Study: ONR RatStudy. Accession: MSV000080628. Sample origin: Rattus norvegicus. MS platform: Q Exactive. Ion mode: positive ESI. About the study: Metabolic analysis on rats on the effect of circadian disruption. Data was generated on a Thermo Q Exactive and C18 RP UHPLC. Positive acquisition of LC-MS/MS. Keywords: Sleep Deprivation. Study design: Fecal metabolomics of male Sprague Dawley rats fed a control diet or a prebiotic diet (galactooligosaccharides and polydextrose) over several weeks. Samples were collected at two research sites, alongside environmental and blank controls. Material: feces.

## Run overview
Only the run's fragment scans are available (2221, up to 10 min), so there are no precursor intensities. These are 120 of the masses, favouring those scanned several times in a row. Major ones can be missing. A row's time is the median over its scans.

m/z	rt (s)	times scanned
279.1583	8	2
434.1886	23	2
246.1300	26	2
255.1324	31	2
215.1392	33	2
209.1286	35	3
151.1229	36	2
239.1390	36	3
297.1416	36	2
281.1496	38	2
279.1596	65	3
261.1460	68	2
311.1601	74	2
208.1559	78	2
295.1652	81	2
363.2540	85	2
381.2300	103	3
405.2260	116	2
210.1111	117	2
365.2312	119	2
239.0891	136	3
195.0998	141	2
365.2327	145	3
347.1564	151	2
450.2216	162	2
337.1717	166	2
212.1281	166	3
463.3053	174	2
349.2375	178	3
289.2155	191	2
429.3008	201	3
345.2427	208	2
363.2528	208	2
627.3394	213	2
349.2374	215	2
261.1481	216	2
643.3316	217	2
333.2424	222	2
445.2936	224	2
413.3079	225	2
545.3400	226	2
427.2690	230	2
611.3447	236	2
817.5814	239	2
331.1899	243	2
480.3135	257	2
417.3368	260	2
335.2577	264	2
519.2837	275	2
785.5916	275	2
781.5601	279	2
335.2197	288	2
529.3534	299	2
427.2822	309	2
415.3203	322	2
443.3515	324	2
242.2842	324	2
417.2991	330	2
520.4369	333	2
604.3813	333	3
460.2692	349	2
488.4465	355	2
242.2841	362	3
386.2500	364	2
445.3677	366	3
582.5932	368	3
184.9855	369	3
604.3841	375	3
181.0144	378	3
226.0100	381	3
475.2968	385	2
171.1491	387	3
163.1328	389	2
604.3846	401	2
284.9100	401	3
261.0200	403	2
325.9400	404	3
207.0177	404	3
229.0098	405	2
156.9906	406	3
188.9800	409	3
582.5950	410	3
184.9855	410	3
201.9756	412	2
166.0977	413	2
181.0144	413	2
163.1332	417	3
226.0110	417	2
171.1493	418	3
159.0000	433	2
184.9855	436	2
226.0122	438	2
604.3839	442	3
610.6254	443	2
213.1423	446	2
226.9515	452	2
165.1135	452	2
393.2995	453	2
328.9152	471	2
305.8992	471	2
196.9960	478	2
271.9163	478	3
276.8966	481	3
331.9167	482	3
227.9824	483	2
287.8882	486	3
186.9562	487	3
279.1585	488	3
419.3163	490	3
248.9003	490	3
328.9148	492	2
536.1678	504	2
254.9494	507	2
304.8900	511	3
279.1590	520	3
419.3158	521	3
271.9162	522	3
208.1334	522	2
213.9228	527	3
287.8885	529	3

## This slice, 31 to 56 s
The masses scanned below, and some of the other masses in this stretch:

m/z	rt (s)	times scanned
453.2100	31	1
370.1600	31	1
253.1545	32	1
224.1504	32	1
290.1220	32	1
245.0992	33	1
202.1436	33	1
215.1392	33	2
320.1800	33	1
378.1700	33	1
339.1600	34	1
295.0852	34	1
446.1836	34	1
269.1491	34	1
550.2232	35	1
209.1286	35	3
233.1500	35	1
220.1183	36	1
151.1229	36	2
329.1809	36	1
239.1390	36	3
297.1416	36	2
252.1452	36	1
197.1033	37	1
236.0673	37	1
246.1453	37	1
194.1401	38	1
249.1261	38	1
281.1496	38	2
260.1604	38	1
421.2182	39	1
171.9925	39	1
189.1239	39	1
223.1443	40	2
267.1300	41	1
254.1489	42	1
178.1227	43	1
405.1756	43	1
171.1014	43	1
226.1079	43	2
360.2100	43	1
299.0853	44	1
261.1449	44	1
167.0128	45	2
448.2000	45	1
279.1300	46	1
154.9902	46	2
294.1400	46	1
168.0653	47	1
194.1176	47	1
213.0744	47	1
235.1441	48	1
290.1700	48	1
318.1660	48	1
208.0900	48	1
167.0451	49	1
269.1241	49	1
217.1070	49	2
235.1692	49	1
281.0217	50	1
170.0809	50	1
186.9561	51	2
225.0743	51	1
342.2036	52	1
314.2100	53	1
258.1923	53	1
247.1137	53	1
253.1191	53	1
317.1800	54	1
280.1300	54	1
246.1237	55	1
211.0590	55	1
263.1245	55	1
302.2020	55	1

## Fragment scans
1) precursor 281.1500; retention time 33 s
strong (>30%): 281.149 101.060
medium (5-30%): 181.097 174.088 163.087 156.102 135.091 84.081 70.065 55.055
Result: Tentative composition C14H21N2O4+. A better scan would help confirm this.
Assigned peaks: 281.149 precursor; 181.097 C9H13N2O2+; 163.087 C9H11N2O+; 156.102 C8H14NO2+; 135.091 C8H11N2+; 101.060 C5H9O2+; 84.081 C5H10N+; 70.065 C4H8N+; 55.055 C4H7+
Structure candidates for C14H20N2O4 [M+H]+, most likely first: 0.09 Val-Tyr, CC(C)C(N)C(=O)NC(Cc1ccc(O)cc1)C(=O)O; 0.04 CCCC(N)C(=O)NC(Cc1ccc(O)cc1)C(=O)O; 0.87 not listed

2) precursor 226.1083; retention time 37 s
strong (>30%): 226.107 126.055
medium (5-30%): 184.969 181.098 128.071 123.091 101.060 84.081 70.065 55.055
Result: Tentative composition C11H16NO4+. A better scan would help confirm this.
Assigned peaks: 226.107 precursor; 128.071 C6H10NO2+ (loss of C5H6O2); 126.055 C6H8NO2+; 101.060 C5H9O2+; 84.081 C5H10N+; 70.065 C4H8N+; 55.055 C4H7+

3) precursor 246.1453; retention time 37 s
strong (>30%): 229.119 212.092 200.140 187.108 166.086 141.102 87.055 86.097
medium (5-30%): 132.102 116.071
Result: C10H20N3O4+; most likely C10H19N3O4 as [M+H]+. No structure assigned.
Assigned peaks: 229.119 C10H17N2O4+ (loss of NH3); 200.140 C9H18N3O2+ (loss of CH2O2); 187.108 C8H15N2O3+ (loss of C2H5NO); 166.086 C9H12NO2+; 141.102 C7H13N2O+; 132.102 C6H14NO2+; 116.071 C5H10NO2+; 87.055 C3H7N2O+; 86.097 C5H12N+
Structure candidates for C10H19N3O4 [M+H]+, most likely first: 0.18 Asparaginyl-Isoleucine, CCC(C)C(NC(=O)C(N)CC(N)=O)C(=O)O; 0.04 Asn-Leu, CC(C)CC(NC(=O)C(N)CC(N)=O)C(=O)O; 0.78 not listed

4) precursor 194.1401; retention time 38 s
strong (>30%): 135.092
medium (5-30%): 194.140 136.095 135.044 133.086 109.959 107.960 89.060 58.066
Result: Tentative composition C9H16N5+. The call may need more than this one scan.
Assigned peaks: 194.140 precursor; 135.092 C8H11N2+ (loss of CH5N3); 58.066 C3H8N+

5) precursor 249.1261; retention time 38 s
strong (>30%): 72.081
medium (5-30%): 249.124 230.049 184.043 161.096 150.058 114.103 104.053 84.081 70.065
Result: [M+H]+ of C10H20N2O3S; a weak lead is CSCCC(NC(=O)C(N)C(C)C)C(=O)O or something close to it.
Assigned peaks: 249.124 precursor; 150.058 C5H12NO2S+ (loss of C5H9NO); 104.053 C4H10NS+; 84.081 C5H10N+; 72.081 C4H10N+; 70.065 C4H8N+
Structure candidates for C10H20N2O3S [M+H]+, most likely first: 0.23 CSCCC(NC(=O)C(N)C(C)C)C(=O)O; 0.77 not listed

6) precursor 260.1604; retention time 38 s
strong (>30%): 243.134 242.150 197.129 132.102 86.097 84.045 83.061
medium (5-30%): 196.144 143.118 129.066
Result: C11H22N3O4+; most likely C11H21N3O4 as [M+H]+. No structure assigned.
Assigned peaks: 243.134 C11H19N2O4+ (loss of NH3); 242.150 C11H20N3O3+ (loss of H2O); 197.129 C10H17N2O2+ (loss of CH5NO2); 196.144 C10H18N3O+ (loss of CH2O2 + H2O); 143.118 C7H15N2O+; 132.102 C6H14NO2+; 129.066 C5H9N2O2+; 86.097 C5H12N+; 84.045 C4H6NO+; 83.061 C4H7N2+
Structure candidates for C11H21N3O4 [M+H]+, most likely first: 0.10 Gln-Ile, CCC(C)C(NC(=O)C(N)CCC(N)=O)C(=O)O; 0.06 Gln-Leu, CC(C)CC(NC(=O)C(N)CCC(N)=O)C(=O)O; 0.84 not listed

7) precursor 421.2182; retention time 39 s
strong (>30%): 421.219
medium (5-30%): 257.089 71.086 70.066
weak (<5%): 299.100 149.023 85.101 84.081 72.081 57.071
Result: By mass alone: 85.101 C6H13+, 84.081 C5H10N+, 72.081 C4H10N+, 71.086 C5H11+, 70.066 C4H8N+, 57.071 C4H9+. Commonly read as 84.081 (lysine or pipecolate immonium), 70.066 (proline immonium), though other structures fit.

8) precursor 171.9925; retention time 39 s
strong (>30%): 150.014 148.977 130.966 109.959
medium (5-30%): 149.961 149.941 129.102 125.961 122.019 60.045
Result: Reads as inorganic or metal-containing ion. A better scan would help confirm this.

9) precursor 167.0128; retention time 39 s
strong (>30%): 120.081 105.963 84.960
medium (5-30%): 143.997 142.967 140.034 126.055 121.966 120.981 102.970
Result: Reads as inorganic or metal-containing ion.

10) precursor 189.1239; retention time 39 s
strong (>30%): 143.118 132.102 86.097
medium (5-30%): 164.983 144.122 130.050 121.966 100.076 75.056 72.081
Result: C8H17N2O3+; most likely C8H16N2O3 as [M+H]+. No structure assigned.
Assigned peaks: 143.118 C7H15N2O+ (loss of CH2O2); 132.102 C6H14NO2+ (loss of C2H3NO); 130.050 C5H8NO3+ (loss of C3H9N); 100.076 C5H10NO+ (loss of C3H7NO2); 86.097 C5H12N+; 75.056 C2H7N2O+; 72.081 C4H10N+
Structure candidates for C8H16N2O3 [M+H]+, most likely first: 0.21 Gly-Leu, CC(C)CC(NC(=O)CN)C(=O)O; 0.16 Gly-Ile, CCC(C)C(NC(=O)CN)C(=O)O; 0.63 not listed

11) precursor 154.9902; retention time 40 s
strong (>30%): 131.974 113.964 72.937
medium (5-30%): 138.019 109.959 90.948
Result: Reads as inorganic or metal-containing ion.

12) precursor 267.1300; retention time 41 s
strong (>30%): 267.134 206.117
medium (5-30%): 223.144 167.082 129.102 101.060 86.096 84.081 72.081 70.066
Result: Tentative composition C11H20N2NaO4+. This ion alone may not settle the call.
Assigned peaks: 267.134 precursor; 167.082 C8H11N2O2+; 129.102 C6H13N2O+; 101.060 C5H9O2+; 86.096 C5H12N+; 84.081 C5H10N+; 72.081 C4H10N+; 70.066 C4H8N+

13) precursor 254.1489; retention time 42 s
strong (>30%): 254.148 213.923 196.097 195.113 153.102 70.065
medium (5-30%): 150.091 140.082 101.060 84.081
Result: By mass alone: 84.081 C5H10N+, 70.065 C4H8N+. Commonly read as 84.081 (lysine or pipecolate immonium), 70.065 (proline immonium), though other structures fit.

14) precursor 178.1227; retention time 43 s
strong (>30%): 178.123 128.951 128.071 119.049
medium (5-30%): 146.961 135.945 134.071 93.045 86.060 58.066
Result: C11H16NO+; most likely C11H15NO as [M+H]+. No structure assigned.

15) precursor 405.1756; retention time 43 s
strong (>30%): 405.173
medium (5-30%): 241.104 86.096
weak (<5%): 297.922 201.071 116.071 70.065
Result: Ranked ion formulas (unconfirmed): C19H25N4O6+, score 0.13. By mass alone: 116.071 C5H10NO2+, 86.096 C5H12N+, 70.065 C4H8N+. Commonly read as 86.096 (leucine or isoleucine immonium), 70.065 (proline immonium), though other structures fit.

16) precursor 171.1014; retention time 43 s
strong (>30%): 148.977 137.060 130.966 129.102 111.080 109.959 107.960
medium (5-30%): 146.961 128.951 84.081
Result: Mass differences fit C2H4O2 to 111.080.

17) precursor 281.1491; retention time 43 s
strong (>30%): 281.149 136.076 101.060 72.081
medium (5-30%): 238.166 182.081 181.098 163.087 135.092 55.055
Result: [M+H]+ of C14H20N2O4; a weak lead is Val-Tyr, CC(C)C(N)C(=O)NC(Cc1ccc(O)cc1)C(=O)O or something close to it. Class: Carboxylic acids and derivatives.
Assigned peaks: 281.149 precursor; 182.081 C9H12NO3+ (loss of C5H9NO); 181.098 C9H13N2O2+; 163.087 C9H11N2O+; 136.076 C8H10NO+; 135.092 C8H11N2+; 101.060 C5H9O2+; 72.081 C4H10N+; 55.055 C4H7+

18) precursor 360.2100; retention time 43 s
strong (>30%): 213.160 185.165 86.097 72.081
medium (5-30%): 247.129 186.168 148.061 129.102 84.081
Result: C16H30N3O6+; most likely C16H29N3O6 as [M+H]+. No structure assigned.
Assigned peaks: 247.129 C10H19N2O5+; 213.160 C11H21N2O2+; 185.165 C10H21N2O+; 148.061 C5H10NO4+; 129.102 C6H13N2O+; 86.097 C5H12N+; 84.081 C5H10N+; 72.081 C4H10N+
Structure candidates for C16H29N3O6 [M+H]+, most likely first: 0.18 Leu-Val-Glu, CC(C)CC(N)C(=O)NC(C(=O)NC(CCC(=O)O)C(=O)O)C(C)C; 0.09 Ile-Val-Glu, CCC(C)C(N)C(=O)NC(C(=O)NC(CCC(=O)O)C(=O)O)C(C)C; 0.04 Val-Leu-Glu, CC(C)CC(NC(=O)C(N)C(C)C)C(=O)NC(CCC(=O)O)C(=O)O; 0.69 not listed

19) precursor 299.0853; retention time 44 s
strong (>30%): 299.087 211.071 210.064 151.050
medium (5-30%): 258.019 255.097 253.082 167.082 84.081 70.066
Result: C12H15N2O7+; most likely C12H14N2O7 as [M+H]+. No structure assigned.
Assigned peaks: 299.087 precursor; 255.097 C11H15N2O5+ (loss of CO2); 253.082 C11H13N2O5+ (loss of CH2O2); 211.071 C9H11N2O4+ (loss of C3H4O3); 210.064 C9H10N2O4+•; 167.082 C8H11N2O2+; 151.050 C7H7N2O2+; 84.081 C5H10N+; 70.066 C4H8N+
Structure candidates for C12H14N2O7 [M+H]+, most likely first: 0.22 O=C(O)C1=NC(C(=O)O)CC(C=CNC(CO)C(=O)O)=C1 (in silico); 0.78 not listed

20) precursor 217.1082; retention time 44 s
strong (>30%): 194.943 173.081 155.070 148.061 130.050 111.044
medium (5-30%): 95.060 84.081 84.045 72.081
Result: By mass alone: 95.060 C5H7N2+, 84.045 C4H6NO+, 72.081 C4H10N+. Commonly read as 84.045 (glutamate or glutamine fragment), though other structures fit.

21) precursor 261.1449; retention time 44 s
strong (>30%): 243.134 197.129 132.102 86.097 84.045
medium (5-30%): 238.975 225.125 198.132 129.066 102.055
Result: C11H21N2O5+; most likely C11H20N2O5 as [M+H]+. No structure assigned.
Assigned peaks: 243.134 C11H19N2O4+ (loss of H2O); 197.129 C10H17N2O2+ (loss of CH2O2 + H2O); 132.102 C6H14NO2+; 129.066 C5H9N2O2+; 102.055 C4H8NO2+; 86.097 C5H12N+; 84.045 C4H6NO+
Structure candidates for C11H20N2O5 [M+H]+, most likely first: 0.43 glutamylisoleucine, CCC(C)C(NC(=O)C(N)CCC(=O)O)C(=O)O; 0.03 Glu-Leu, CC(C)CC(NC(=O)C(N)CCC(=O)O)C(=O)O; 0.03 gamma-Glu-Ile, CCC(C)C(NC(=O)CCC(N)C(=O)O)C(=O)O; 0.51 not listed

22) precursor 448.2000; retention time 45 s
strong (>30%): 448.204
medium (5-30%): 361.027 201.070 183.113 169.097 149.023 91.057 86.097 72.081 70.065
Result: By mass alone: 86.097 C5H12N+, 72.081 C4H10N+, 70.065 C4H8N+. Commonly read as 86.097 (leucine or isoleucine immonium), 70.065 (proline immonium), though other structures fit.

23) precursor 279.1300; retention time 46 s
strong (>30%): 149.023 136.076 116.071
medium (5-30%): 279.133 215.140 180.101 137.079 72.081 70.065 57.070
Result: By mass alone: 116.071 C5H10NO2+, 72.081 C4H10N+, 70.065 C4H8N+, 57.070 C4H9+. Commonly read as 70.065 (proline immonium), though other structures fit.

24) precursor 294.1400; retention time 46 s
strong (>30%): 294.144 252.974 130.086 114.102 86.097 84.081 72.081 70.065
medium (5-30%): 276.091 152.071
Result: Tentative composition C12H21N3NaO4+. This ion alone may not settle the call.
Assigned peaks: 294.144 precursor; 152.071 C8H10NO2+; 130.086 C6H12NO2+; 114.102 C5H12N3+; 86.097 C5H12N+; 84.081 C5H10N+; 72.081 C4H10N+; 70.065 C4H8N+

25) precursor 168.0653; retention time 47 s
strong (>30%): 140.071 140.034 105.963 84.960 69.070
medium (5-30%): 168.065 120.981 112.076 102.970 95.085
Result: Tentative composition C8H10NO3+.

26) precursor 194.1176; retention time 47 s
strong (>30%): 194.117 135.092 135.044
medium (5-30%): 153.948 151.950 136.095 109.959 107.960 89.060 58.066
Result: C11H16NO2+; most likely C11H15NO2 as [M+H]+. No structure assigned.

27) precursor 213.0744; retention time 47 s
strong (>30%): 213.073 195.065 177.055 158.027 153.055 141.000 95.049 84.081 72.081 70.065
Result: Mass differences fit H2O to 195.065, 2 H2O to 177.055. By mass alone: 70.065 C4H8N+. Commonly read as 70.065 (proline immonium), though other structures fit.

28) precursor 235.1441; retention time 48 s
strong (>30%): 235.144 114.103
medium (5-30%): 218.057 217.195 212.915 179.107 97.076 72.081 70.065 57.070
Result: Tentative composition C13H19N2O2+.

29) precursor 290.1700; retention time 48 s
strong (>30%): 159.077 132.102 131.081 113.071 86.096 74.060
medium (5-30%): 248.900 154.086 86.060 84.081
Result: C12H24N3O5+; most likely C12H23N3O5 as [M+H]+. No structure assigned.
Assigned peaks: 159.077 C6H11N2O3+; 154.086 C8H12NO2+; 132.102 C6H14NO2+; 131.081 C5H11N2O2+; 113.071 C5H9N2O+; 86.096 C5H12N+; 86.060 C4H8NO+; 84.081 C5H10N+; 74.060 C3H8NO+
Structure candidates for C12H23N3O5 [M+H]+, most likely first: 0.14 Gly-Thr-Leu, CC(C)CC(NC(=O)C(NC(=O)CN)C(C)O)C(=O)O; 0.03 Gly-Thr-Ile, CCC(C)C(NC(=O)C(NC(=O)CN)C(C)O)C(=O)O; 0.83 not listed

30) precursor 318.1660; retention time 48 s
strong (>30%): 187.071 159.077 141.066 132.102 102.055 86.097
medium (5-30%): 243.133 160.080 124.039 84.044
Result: [M+H]+ of C13H23N3O6; a weak lead is Gly-Glu-Leu, CC(C)CC(NC(=O)C(CCC(=O)O)NC(=O)CN)C(=O)O or something close to it. Class: Carboxylic acids and derivatives.
Assigned peaks: 243.133 C11H19N2O4+ (loss of C2H5NO2); 187.071 C7H11N2O4+; 159.077 C6H11N2O3+; 141.066 C6H9N2O2+; 132.102 C6H14NO2+; 124.039 C6H6NO2+; 102.055 C4H8NO2+; 86.097 C5H12N+; 84.044 C4H6NO+
Structure candidates for C13H23N3O6 [M+H]+, most likely first: 0.33 Gly-Glu-Leu, CC(C)CC(NC(=O)C(CCC(=O)O)NC(=O)CN)C(=O)O; 0.09 Gly-Glu-Ile, CCC(C)C(NC(=O)C(CCC(=O)O)NC(=O)CN)C(=O)O; 0.58 not listed

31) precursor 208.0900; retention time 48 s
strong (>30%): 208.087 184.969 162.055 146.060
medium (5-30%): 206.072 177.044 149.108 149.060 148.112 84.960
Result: By mass alone: 148.112 C10H14N+.

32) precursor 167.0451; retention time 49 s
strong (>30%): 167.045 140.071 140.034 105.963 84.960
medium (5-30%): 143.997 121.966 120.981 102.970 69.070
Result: C7H7N2O3+; most likely C7H6N2O3 as [M+H]+. No structure assigned. Some main peaks are unassigned, so the spectrum may be mixed.

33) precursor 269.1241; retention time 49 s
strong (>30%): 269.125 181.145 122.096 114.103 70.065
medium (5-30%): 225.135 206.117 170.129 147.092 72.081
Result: Ranked ion formulas (unconfirmed): C11H17N4O4+, score 0.39. Mass differences fit CO2 to 225.135. By mass alone: 122.096 C8H12N+, 72.081 C4H10N+, 70.065 C4H8N+. Commonly read as 70.065 (proline immonium), though other structures fit.

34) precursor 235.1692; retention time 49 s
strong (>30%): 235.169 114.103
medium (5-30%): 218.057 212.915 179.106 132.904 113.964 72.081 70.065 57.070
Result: Mass differences fit C4H8 to 179.106. By mass alone: 72.081 C4H10N+, 70.065 C4H8N+, 57.070 C4H9+.

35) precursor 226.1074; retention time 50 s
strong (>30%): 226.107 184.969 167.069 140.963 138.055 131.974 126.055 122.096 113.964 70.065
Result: Tentative composition C11H16NO4+. A better scan would help confirm this.

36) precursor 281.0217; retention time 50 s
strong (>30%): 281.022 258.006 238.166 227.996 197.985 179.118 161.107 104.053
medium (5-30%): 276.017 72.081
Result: By mass alone: 72.081 C4H10N+.

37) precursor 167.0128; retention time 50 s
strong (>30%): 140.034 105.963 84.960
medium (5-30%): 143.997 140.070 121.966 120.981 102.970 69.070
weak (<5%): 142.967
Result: Probably not a sample metabolite as such: calcium adduct ion, CaC5H7N2O2+. A better scan would help confirm this.

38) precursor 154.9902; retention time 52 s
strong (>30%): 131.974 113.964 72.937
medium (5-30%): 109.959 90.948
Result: Reads as inorganic or metal-containing ion.

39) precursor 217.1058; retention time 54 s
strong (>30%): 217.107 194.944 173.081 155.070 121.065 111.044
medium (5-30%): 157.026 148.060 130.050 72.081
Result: Tentative composition C9H14N4NaO+.

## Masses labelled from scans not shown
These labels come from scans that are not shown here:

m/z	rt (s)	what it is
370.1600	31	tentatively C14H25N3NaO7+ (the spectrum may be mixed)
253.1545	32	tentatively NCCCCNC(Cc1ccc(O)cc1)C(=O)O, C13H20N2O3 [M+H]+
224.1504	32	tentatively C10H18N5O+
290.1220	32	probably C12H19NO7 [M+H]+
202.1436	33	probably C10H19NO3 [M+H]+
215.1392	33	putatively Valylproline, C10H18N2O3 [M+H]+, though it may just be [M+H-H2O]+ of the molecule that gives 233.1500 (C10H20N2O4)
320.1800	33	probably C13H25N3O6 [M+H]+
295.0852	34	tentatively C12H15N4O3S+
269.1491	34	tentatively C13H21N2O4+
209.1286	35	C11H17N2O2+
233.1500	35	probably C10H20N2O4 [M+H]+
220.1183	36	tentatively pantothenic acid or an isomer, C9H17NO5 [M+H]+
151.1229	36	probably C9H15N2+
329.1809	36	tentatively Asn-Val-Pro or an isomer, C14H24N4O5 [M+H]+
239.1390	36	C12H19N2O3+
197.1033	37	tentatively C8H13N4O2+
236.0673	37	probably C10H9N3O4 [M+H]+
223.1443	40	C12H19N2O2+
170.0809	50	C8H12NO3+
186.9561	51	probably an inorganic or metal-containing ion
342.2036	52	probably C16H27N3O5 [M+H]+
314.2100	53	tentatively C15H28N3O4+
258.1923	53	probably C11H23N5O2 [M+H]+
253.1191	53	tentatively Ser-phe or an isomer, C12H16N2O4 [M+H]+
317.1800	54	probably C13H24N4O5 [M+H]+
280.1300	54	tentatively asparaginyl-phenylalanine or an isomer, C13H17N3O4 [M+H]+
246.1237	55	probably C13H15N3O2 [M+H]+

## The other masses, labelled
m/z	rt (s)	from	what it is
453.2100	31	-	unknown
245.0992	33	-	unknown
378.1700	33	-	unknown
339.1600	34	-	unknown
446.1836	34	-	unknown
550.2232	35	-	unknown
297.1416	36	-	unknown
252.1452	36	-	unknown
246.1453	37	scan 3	probably C10H19N3O4 [M+H]+
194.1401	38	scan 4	tentatively C9H16N5+
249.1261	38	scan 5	tentatively CSCCC(NC(=O)C(N)C(C)C)C(=O)O or an isomer, C10H20N2O3S [M+H]+
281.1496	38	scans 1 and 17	tentatively Val-Tyr or an isomer, C14H20N2O4 [M+H]+
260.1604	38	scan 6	probably C11H21N3O4 [M+H]+
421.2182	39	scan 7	unknown
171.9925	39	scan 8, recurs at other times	probably an inorganic or metal-containing ion (perhaps background, or a peak's tail)
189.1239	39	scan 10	probably C8H16N2O3 [M+H]+
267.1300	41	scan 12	tentatively C11H20N2NaO4+
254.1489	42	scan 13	unknown
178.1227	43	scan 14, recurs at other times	probably C11H15NO [M+H]+ (perhaps background, or a peak's tail)
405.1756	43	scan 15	unknown
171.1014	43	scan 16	unknown
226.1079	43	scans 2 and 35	tentatively C11H16NO4+
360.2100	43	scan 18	probably C16H29N3O6 [M+H]+
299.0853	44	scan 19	probably C12H14N2O7 [M+H]+
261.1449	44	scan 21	probably C11H20N2O5 [M+H]+
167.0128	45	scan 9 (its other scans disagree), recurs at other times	probably an inorganic or metal-containing ion (perhaps background, or a peak's tail)
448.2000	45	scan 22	unknown
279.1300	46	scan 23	unknown
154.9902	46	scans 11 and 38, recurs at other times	probably an inorganic or metal-containing ion (perhaps background, or a peak's tail)
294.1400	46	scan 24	tentatively C12H21N3NaO4+
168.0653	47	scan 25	tentatively C8H10NO3+
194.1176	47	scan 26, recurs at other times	probably C11H15NO2 [M+H]+ (perhaps background, or a peak's tail)
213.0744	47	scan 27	unknown
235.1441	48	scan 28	tentatively C13H19N2O2+
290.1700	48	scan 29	probably C12H23N3O5 [M+H]+
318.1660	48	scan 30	tentatively Gly-Glu-Leu or an isomer, C13H23N3O6 [M+H]+
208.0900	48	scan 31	unknown
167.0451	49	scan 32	probably C7H6N2O3 [M+H]+ (the spectrum may be mixed)
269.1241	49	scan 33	unknown
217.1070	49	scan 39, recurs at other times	tentatively C9H14N4NaO+ (perhaps background, or a peak's tail)
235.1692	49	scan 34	unknown
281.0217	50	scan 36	unknown
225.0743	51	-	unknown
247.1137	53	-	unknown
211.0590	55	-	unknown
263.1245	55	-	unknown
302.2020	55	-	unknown